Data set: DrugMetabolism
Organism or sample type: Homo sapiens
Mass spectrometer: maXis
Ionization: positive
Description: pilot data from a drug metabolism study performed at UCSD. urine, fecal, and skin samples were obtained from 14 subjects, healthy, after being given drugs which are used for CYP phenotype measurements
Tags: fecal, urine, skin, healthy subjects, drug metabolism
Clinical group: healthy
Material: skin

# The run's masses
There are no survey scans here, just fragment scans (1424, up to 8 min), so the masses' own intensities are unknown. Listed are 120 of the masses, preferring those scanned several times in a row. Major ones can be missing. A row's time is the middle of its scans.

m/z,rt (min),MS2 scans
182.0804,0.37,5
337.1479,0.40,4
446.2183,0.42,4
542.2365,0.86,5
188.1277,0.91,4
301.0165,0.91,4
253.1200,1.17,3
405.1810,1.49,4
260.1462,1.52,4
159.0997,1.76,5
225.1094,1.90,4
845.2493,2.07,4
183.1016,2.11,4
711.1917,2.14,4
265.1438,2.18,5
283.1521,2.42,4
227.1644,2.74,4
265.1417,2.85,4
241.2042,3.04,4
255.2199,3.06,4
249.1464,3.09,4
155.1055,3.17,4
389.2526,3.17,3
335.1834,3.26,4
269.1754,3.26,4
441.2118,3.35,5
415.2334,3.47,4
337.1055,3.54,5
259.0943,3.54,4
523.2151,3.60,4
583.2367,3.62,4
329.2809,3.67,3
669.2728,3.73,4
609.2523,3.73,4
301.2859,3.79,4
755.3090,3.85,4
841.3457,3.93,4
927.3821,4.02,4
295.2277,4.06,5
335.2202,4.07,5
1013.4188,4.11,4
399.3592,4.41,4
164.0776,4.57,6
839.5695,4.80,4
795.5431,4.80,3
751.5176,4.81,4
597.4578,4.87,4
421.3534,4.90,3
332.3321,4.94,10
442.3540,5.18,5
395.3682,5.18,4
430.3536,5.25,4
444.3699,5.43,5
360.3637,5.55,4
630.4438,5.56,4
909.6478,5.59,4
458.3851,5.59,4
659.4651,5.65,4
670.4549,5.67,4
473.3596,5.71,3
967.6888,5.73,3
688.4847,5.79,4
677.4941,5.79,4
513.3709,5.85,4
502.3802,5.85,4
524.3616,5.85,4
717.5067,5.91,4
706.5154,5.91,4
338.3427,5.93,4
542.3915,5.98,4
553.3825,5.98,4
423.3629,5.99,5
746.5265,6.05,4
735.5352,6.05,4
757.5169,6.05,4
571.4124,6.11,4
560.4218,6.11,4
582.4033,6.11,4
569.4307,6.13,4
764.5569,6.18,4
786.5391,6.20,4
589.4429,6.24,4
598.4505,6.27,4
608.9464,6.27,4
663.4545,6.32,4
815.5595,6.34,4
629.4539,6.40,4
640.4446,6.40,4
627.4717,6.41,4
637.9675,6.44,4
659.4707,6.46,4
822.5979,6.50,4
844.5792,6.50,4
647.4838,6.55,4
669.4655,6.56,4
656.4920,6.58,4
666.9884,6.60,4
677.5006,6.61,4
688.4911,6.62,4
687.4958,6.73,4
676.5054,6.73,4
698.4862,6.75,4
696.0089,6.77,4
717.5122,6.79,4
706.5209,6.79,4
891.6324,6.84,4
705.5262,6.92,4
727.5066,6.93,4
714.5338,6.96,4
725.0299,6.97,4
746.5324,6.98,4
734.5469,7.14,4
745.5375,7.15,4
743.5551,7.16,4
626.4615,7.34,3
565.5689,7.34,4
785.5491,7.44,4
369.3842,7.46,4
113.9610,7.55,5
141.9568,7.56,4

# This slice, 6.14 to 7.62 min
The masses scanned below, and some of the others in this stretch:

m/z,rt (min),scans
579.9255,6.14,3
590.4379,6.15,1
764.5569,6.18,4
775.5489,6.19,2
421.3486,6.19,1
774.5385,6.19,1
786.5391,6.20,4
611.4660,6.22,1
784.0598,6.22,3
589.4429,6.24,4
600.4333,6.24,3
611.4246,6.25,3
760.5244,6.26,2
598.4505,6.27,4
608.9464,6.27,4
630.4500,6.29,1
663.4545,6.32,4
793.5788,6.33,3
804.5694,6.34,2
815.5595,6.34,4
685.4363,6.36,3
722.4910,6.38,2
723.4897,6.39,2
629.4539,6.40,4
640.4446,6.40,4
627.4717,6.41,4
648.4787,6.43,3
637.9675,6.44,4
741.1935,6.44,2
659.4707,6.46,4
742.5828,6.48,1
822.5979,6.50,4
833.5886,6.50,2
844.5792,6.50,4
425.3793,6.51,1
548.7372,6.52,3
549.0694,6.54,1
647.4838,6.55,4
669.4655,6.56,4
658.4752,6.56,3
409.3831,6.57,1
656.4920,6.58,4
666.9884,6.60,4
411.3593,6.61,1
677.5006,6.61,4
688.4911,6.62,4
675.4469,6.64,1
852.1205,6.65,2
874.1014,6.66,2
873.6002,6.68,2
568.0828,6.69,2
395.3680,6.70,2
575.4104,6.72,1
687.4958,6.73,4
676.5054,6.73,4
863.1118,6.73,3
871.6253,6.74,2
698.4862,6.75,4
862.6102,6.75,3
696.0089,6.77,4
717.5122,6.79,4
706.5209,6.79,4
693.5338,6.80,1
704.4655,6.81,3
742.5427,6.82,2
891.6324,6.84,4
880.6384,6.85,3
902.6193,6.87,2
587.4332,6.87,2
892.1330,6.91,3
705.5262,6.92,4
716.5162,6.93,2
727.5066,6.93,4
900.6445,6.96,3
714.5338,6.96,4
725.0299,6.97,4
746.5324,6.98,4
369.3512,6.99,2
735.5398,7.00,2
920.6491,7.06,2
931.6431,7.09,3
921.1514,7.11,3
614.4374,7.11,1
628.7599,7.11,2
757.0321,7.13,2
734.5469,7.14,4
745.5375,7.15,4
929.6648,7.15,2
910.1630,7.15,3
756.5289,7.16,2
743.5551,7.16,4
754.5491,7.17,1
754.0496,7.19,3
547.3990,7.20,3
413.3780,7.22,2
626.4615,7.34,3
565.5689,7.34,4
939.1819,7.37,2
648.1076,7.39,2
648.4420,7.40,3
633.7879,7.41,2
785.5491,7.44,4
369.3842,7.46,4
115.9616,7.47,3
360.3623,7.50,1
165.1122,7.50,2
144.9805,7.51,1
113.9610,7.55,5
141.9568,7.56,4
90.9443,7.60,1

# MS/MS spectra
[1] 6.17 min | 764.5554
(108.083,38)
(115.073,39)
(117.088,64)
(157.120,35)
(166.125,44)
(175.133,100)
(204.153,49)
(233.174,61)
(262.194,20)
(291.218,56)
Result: Best ion formula, uncertain: C42H79NNaO9+. This ion alone may not settle the call.
Annotated peaks: 157.120 = C9H17O2+ | 175.133 = C9H19O3+ | 233.174 = C12H25O4+

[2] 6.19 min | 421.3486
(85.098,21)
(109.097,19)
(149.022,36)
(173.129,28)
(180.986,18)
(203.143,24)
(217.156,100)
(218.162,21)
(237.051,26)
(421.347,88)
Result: Best ion formula, uncertain: C30H45O+. A better scan would help confirm this.

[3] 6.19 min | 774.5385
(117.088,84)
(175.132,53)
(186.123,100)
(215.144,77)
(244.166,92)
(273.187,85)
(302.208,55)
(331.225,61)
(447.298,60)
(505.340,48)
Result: Best ion formula, uncertain: C45H77NO7P+. This ion alone may not settle the call.
Annotated peaks: 175.132 = C9H19O3+ | 215.144 = C15H19O+ | 302.208 = C19H28NO2+ | 331.225 = C21H31O3+ | 447.298 = C27H44O3P+ | 505.340 = C30H50O4P+

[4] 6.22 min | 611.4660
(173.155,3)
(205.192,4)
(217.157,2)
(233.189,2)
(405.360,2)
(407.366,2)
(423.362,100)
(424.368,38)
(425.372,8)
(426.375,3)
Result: Likely formula C39H62O5 ([M+H]+, ion C39H63O5+). Likely class: Prenol lipids.
Annotated peaks: 423.362 = C30H47O+

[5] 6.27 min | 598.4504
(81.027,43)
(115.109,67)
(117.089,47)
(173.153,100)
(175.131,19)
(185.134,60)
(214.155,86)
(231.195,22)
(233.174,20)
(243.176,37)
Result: Likely formula C30H60O10 ([M+NH4]+, ion C30H64NO10+). A better scan would help confirm this.
Annotated peaks: 117.089 = C6H13O2+ | 173.153 = C10H21O2+ | 175.131 = C9H19O3+ | 231.195 = C13H27O3+ | 233.174 = C12H25O4+

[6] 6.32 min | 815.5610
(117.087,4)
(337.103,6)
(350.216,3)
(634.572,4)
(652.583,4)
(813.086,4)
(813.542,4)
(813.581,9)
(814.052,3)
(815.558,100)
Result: Best ion formula, uncertain: C46H81NaO8P+. This ion alone may not settle the call.

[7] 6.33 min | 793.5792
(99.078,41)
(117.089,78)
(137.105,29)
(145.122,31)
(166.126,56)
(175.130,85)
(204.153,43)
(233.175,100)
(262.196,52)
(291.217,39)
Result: Best ion formula, uncertain: C44H83NaO8P+. This ion alone may not settle the call.
Annotated peaks: 99.078 = C6H11O+ | 117.089 = C6H13O2+ | 145.122 = C8H17O2+ | 175.130 = C9H19O3+ | 233.175 = C12H25O4+

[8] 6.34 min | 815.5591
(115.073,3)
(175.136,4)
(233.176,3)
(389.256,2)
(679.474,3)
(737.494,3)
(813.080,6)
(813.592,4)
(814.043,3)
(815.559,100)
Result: Best ion formula, uncertain: C46H81NaO8P+. This ion alone may not settle the call.

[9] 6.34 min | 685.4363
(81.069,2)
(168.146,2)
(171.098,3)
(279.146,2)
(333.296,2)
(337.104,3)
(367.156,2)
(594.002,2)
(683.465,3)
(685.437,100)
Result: Composition C42H63NaO4P+; not identified further. This ion alone may not settle the call.

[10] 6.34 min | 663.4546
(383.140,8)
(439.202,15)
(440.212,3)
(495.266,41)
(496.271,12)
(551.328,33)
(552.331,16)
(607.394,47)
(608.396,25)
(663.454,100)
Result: Neutral formula C42H63O4P ([M+H]+); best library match Tris(2,4-di-tert-butylphenyl)phosphate, SMILES CC(C)(C)c1ccc(OP(=O)(Oc2ccc(C(C)(C)C)cc2C(C)(C)C)Oc2ccc(C(C)(C)C)cc2C(C)(C)C)c(C(C)(C)C)c1. Compound class: Organic acids and derivatives > Organic phosphoric acids and derivatives.
Annotated peaks: 383.140 = C22H24O4P+ | 439.202 = C26H32O4P+ | 495.266 = C30H40O4P+ | 551.328 = C34H48O4P+ | 607.394 = C38H56O4P+ (C4H8 lost) | 663.454 = C42H64O4P+ precursor

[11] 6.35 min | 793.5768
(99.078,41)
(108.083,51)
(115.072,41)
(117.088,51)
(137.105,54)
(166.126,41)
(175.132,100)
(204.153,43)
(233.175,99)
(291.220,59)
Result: Best ion formula, uncertain: C46H82O8P+. This ion alone may not settle the call.
Annotated peaks: 99.078 = C6H11O+ | 175.132 = C9H19O3+ | 233.175 = C12H25O4+

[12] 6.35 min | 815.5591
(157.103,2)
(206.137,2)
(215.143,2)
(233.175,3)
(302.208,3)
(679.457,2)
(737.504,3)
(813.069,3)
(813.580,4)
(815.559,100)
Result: Best ion formula, uncertain: C46H81NaO8P+. This ion alone may not settle the call.

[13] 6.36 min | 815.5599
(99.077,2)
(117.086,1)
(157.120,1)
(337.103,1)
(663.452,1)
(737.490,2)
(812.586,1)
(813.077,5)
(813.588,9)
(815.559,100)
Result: Best ion formula, uncertain: C46H81NaO8P+. This ion alone may not settle the call.

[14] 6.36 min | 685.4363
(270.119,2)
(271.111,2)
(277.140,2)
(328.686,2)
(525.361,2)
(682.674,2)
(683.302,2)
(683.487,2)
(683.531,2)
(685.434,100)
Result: Comes out with scan 10, and together they fit one molecule, C42H63O4P, as [M+H]+ there and [M+Na]+ here. The ion is then C42H63NaO4P+.

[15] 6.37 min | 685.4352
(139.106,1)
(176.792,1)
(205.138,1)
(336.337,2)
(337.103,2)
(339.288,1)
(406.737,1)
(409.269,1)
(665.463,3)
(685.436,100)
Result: Comes out with scan 10, and together they fit one molecule, C42H63O4P, as [M+H]+ there and [M+Na]+ here. That would make the ion C42H63NaO4P+.

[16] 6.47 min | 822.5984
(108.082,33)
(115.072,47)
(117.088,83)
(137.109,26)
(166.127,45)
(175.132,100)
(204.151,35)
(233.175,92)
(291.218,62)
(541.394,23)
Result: By mass alone: 108.082 C7H10N+. No formula scored well. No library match.

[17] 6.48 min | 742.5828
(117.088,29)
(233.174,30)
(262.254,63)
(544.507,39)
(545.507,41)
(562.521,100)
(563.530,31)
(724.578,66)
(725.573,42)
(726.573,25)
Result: Likely the lipid HexCer 36:2;O3 (C42H79NO9, [M+H]+).
Annotated peaks: 233.174 = C12H25O4+ | 262.254 = C18H32N+ | 544.507 = C36H66NO2+ | 562.521 = C36H68NO3+

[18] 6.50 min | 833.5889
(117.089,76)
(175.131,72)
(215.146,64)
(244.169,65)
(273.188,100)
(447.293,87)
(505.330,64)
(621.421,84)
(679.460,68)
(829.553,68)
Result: Best ion formula, uncertain: C48H83NO8P+. The selected precursor is its M+1 isotope peak.

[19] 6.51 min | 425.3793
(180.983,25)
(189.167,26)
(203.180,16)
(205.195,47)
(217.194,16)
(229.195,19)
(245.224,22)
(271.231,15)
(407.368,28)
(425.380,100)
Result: Best ion formula, uncertain: C30H49O+.
Annotated peaks: 203.180 = C15H23+ | 205.195 = C15H25+ | 217.194 = C16H25+ | 229.195 = C17H25+ | 245.224 = C18H29+ | 407.368 = C30H47+ (H2O lost) | 425.380 = C30H49O+ precursor

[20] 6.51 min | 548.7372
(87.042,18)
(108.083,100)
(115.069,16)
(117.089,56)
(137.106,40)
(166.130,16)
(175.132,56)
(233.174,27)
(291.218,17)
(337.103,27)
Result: By mass alone: 87.042 C4H7O2+. No formula scored well. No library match.

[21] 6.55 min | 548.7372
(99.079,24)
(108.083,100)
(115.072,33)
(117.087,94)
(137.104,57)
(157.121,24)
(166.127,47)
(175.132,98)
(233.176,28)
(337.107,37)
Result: No formula scored well. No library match.

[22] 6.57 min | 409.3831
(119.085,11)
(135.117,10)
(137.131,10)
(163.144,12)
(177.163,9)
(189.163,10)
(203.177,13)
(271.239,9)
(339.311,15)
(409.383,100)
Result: Best ion formula, uncertain: C30H49+. A better scan would help confirm this.

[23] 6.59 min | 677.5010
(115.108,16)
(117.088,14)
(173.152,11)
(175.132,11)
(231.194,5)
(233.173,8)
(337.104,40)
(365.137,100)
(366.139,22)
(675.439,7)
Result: Best ion formula, uncertain: C37H70N2NaO7+. A better scan would help confirm this.

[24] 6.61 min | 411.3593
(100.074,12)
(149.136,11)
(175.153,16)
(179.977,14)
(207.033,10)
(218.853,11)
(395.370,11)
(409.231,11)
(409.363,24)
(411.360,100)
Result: Best ion formula, uncertain: C29H47O+. A better scan would help confirm this.

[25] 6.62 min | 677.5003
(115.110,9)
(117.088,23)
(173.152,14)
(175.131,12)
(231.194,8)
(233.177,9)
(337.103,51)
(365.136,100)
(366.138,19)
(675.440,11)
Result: Best ion formula, uncertain: C37H70N2NaO7+. A better scan would help confirm this.

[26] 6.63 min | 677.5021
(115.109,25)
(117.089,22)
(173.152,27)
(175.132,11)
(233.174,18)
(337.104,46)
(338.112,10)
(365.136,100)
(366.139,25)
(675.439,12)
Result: Best ion formula, uncertain: C37H70N2NaO7+. A better scan would help confirm this.

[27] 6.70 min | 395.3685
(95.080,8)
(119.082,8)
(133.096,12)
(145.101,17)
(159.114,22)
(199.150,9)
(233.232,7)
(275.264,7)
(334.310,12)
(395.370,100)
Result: By mass alone: 145.101 C11H13+. No formula scored well. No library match.

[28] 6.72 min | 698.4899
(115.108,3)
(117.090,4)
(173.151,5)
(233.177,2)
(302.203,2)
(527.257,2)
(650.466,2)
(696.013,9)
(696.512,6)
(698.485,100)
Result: No formula scored well. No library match.

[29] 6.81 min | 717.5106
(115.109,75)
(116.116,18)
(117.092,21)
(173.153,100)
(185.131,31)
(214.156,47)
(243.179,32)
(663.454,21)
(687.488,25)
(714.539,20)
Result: By mass alone: 117.092 C6H13O2+, 116.116 C5H14N3+. No formula scored well. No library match.

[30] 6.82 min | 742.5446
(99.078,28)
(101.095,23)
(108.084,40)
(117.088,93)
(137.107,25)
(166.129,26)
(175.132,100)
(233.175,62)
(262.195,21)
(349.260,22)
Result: No formula scored well. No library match.

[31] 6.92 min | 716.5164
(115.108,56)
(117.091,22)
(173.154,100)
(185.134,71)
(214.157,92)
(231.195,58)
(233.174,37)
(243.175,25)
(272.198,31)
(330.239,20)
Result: Best ion formula, uncertain: C35H74NO13+. This spectrum alone may not be enough to confirm it.
Annotated peaks: 117.091 = C6H13O2+ | 173.154 = C10H21O2+ | 214.157 = C15H20N+ | 231.195 = C13H27O3+ | 233.174 = C12H25O4+ | 243.175 = C17H23O+ | 272.198 = C18H26NO+ | 330.239 = C21H32NO2+

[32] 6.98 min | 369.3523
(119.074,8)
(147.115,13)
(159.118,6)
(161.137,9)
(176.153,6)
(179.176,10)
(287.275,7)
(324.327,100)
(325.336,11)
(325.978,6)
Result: Composition C27H45+; not identified further. A better scan would help confirm this.

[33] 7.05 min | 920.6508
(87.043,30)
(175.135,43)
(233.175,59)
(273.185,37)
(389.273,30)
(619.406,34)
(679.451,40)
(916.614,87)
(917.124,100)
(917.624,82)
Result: By mass alone: 87.043 C4H7O2+. No formula scored well. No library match.

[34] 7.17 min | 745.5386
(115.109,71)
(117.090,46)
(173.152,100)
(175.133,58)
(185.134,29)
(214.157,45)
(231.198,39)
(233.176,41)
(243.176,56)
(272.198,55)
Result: No formula scored well. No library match.

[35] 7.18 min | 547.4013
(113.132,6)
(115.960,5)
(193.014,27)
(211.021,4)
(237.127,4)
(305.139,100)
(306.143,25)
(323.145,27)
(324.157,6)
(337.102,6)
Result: Likely formula C33H54O6 ([M+H]+, ion C33H55O6+). Likely class: Benzene and substituted derivatives.
Annotated peaks: 113.132 = C8H17+ | 211.021 = C9H7O6+ | 237.127 = C17H17O+ | 305.139 = C17H21O5+ | 323.145 = C17H23O6+

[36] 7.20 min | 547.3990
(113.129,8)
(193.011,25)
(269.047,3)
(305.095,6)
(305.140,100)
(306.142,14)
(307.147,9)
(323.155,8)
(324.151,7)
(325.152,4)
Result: Tentatively Tris(2-ethylhexyl)trimellitate, CCCCC(CC)COC(=O)c1ccc(C(=O)OCC(CC)CCCC)c(C(=O)OCC(CC)CCCC)c1 or a related isomer (C33H54O6, [M+H]+). A better scan would help confirm this.
Annotated peaks: 193.011 = C9H5O5+ | 305.140 = C17H21O5+
Possible structures for C33H54O6 [M+H]+ (probability): Tris(2-ethylhexyl)trimellitate, CCCCC(CC)COC(=O)c1ccc(C(=O)OCC(CC)CCCC)c(C(=O)OCC(CC)CCCC)c1, p=34% | trioctyl benzene-1,2,4-tricarboxylate, CCCCCCCCOC(=O)c1ccc(C(=O)OCCCCCCCC)c(C(=O)OCCCCCCCC)c1, p=15% | CCCCCC(C)COC(=O)c1ccc(C(=O)OCCC(C)CCCC)c(C(=O)OCCCCC(C)CC)c1, p=4% | tris(2-methylheptyl) benzene-1,2,4-tricarboxylate, CCCCCC(C)COC(=O)c1ccc(C(=O)OCC(C)CCCCC)c(C(=O)OCC(C)CCCCC)c1, p=4% | other, p=43%

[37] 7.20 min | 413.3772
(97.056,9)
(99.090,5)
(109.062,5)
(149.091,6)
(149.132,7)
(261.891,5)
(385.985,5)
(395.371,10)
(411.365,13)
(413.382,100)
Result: By mass alone: 149.132 C11H17+, 99.090 C5H11N2+. No formula scored well. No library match.

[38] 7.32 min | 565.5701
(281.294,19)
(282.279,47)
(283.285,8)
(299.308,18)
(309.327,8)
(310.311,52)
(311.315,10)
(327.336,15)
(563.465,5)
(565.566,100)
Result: Tentatively N-[2-(hexadecanoylamino)ethyl]octadecanamide, CCCCCCCCCCCCCCCCCC(=O)NCCNC(=O)CCCCCCCCCCCCCCC or a related isomer (C36H72N2O2, [M+H]+). A better scan would help confirm this.
Annotated peaks: 281.294 = C18H37N2+ | 282.279 = C18H36NO+ | 309.327 = C20H41N2+ | 310.311 = C20H40NO+ | 327.336 = C20H43N2O+ | 565.566 = C36H73N2O2+ precursor

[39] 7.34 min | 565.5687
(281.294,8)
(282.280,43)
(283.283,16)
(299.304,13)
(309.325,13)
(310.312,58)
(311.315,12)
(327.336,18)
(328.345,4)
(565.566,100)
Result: Composition C36H73N2O2+; not identified further.
Annotated peaks: 281.294 = C18H37N2+ | 282.280 = C18H36NO+ | 299.304 = C18H39N2O+ | 309.325 = C20H41N2+ | 327.336 = C20H43N2O+ | 565.566 = C36H73N2O2+ precursor

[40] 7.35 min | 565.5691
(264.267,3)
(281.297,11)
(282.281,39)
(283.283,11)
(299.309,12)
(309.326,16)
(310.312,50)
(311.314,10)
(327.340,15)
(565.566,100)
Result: [M+H]+ of C36H72N2O2; probably N-[2-(hexadecanoylamino)ethyl]octadecanamide, CCCCCCCCCCCCCCCCCC(=O)NCCNC(=O)CCCCCCCCCCCCCCC or a near isomer.

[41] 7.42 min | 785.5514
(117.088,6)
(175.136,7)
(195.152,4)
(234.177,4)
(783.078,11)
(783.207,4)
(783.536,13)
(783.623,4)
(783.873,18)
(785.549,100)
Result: No formula scored well. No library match.

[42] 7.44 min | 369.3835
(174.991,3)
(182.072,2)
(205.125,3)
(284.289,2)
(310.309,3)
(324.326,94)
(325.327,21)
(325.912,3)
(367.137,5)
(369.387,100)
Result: Neutral losses: C2H7N to 324.326. Formula candidates: C23H49N2O+, score 0.23. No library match.

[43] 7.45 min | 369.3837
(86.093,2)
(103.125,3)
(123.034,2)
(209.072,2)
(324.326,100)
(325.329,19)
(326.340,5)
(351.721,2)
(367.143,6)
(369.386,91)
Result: Best ion formula, uncertain: C23H49N2O+.
Annotated peaks: 324.326 = C21H42NO+ (C2H7N lost) | 326.340 = C21H44NO+ (C2H5N lost) | 369.386 = C23H49N2O+ precursor
Possible structures for C23H48N2O [M+H]+ (probability): Stearamidopropyl dimethylamine, CCCCCCCCCCCCCCCCCC(=O)NCCCN(C)C, p=26% | N-[3-(dimethylamino)propyl]-16-methylheptadecanamide, CC(C)CCCCCCCCCCCCCCC(=O)NCCCN(C)C, p=16% | N-[1-(dimethylamino)propan-2-yl]octadecanamide, CCCCCCCCCCCCCCCCCC(=O)NC(C)CN(C)C, p=3% | other, p=55%

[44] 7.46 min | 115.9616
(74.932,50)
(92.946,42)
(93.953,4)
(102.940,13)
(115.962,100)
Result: Likely inorganic or metal-containing ion. A better scan would help confirm this.

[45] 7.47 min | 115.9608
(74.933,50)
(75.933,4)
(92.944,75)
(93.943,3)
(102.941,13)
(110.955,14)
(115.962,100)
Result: Likely inorganic or metal-containing ion.

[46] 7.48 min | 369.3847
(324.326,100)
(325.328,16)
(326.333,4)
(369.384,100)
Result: Tentatively Stearamidopropyl dimethylamine, CCCCCCCCCCCCCCCCCC(=O)NCCCN(C)C or a related isomer (C23H48N2O, [M+H]+). A better scan would help confirm this.
Annotated peaks: 324.326 = C21H42NO+ (C2H7N lost) | 369.384 = C23H49N2O+ precursor

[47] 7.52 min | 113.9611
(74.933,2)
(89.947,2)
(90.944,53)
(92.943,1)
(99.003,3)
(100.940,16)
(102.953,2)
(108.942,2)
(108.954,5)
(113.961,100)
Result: Likely inorganic or metal-containing ion.

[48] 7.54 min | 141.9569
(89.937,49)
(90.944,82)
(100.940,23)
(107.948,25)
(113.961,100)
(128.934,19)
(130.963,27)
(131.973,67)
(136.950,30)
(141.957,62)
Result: Likely inorganic or metal-containing ion.

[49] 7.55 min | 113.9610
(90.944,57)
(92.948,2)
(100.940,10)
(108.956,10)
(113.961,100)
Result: Likely inorganic or metal-containing ion.

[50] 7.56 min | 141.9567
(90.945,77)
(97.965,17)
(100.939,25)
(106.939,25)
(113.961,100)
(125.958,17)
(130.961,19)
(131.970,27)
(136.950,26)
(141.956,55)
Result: Likely inorganic or metal-containing ion.

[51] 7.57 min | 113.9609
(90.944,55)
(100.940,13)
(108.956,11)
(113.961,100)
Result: Likely inorganic or metal-containing ion.

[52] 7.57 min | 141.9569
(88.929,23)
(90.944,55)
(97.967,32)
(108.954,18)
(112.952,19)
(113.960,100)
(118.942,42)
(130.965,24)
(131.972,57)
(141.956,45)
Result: Likely inorganic or metal-containing ion.

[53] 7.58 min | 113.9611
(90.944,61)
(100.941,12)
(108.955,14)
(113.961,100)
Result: Likely inorganic or metal-containing ion.

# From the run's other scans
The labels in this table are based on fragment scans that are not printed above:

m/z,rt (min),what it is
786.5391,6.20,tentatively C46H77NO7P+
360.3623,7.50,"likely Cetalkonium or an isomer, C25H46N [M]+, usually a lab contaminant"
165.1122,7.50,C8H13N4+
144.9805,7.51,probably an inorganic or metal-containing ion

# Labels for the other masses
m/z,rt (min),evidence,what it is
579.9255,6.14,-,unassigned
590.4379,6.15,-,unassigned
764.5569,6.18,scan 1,tentatively C42H79NNaO9+
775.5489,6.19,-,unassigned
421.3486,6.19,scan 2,tentatively C30H45O+
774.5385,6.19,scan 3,tentatively C45H77NO7P+
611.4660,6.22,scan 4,probably C39H62O5 [M+H]+
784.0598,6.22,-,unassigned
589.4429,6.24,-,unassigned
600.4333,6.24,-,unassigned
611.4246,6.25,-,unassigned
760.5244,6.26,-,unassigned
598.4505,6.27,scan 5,probably C30H60O10 [M+NH4]+
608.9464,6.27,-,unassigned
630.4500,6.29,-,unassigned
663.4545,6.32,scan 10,"putatively Tris(2,4-di-tert-butylphenyl)phosphate, C42H63O4P [M+H]+, usually a lab contaminant"
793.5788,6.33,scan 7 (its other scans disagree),tentatively C44H83NaO8P+
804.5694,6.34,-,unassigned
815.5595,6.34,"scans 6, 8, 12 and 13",tentatively C46H81NaO8P+
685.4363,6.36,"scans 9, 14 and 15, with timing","probably [M+Na]+ of the molecule that gives 663.4545 (putatively Tris(2,4-di-tert-butylphenyl)phosphate), usually a lab contaminant"
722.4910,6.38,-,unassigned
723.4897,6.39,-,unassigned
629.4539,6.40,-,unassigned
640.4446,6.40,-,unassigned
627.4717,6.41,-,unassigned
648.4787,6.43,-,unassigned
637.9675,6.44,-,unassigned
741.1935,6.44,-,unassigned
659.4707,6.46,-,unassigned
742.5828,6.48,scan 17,"likely HexCer 36:2;O3, C42H79NO9 [M+H]+"
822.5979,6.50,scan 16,unassigned
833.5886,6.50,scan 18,perhaps an isotope peak of C48H83NO8P+
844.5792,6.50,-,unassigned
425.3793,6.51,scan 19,tentatively C30H49O+
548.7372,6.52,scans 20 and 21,unassigned
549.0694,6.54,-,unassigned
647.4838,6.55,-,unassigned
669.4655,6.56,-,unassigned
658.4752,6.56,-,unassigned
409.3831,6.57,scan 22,tentatively C30H49+
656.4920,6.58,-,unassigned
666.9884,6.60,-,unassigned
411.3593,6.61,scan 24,tentatively C29H47O+
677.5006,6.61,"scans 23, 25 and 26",tentatively C37H70N2NaO7+
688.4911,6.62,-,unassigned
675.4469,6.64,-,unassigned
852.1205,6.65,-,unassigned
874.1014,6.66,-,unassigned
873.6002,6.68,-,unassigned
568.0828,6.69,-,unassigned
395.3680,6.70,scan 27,unassigned
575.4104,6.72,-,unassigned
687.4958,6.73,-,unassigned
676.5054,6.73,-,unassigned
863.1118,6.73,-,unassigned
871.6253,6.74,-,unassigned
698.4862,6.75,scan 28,unassigned
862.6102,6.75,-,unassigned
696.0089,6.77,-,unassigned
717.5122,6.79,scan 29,unassigned
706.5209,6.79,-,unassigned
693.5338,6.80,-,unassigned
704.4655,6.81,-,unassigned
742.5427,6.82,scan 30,unassigned
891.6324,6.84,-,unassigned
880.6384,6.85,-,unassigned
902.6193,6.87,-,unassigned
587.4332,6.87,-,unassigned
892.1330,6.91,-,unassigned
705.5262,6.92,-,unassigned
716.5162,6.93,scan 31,tentatively C35H74NO13+
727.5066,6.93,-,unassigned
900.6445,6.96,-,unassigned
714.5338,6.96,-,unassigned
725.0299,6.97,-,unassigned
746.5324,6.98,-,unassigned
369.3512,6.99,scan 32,probably C27H45+
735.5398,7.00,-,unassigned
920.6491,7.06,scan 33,unassigned
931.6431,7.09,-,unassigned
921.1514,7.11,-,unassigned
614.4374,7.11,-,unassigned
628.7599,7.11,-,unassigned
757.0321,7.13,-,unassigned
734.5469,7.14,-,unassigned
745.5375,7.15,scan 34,unassigned
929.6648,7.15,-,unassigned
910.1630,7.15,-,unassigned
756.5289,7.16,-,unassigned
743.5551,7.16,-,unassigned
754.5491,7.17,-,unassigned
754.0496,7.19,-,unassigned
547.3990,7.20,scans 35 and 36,"tentatively Tris(2-ethylhexyl)trimellitate or an isomer, C33H54O6 [M+H]+, usually a lab contaminant"
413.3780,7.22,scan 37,unassigned
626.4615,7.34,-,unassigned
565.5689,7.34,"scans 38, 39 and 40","likely N-[2-(hexadecanoylamino)ethyl]octadecanamide or an isomer, C36H72N2O2 [M+H]+, usually a lab contaminant"
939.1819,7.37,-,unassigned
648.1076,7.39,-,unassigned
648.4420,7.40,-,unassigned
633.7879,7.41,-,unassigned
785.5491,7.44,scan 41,unassigned
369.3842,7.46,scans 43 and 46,"tentatively Stearamidopropyl dimethylamine or an isomer, C23H48N2O [M+H]+, usually a lab contaminant"
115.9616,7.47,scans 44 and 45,probably an inorganic or metal-containing ion
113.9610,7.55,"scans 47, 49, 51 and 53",probably an inorganic or metal-containing ion
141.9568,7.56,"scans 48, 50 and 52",probably an inorganic or metal-containing ion
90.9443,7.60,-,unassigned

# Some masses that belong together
- At 6.32 min, 2 masses probably come from one molecule, putatively Tris(2,4-di-tert-butylphenyl)phosphate (C42H63O4P), usually a lab contaminant: 663.4545 [M+H]+ and 685.4363 [M+Na]+.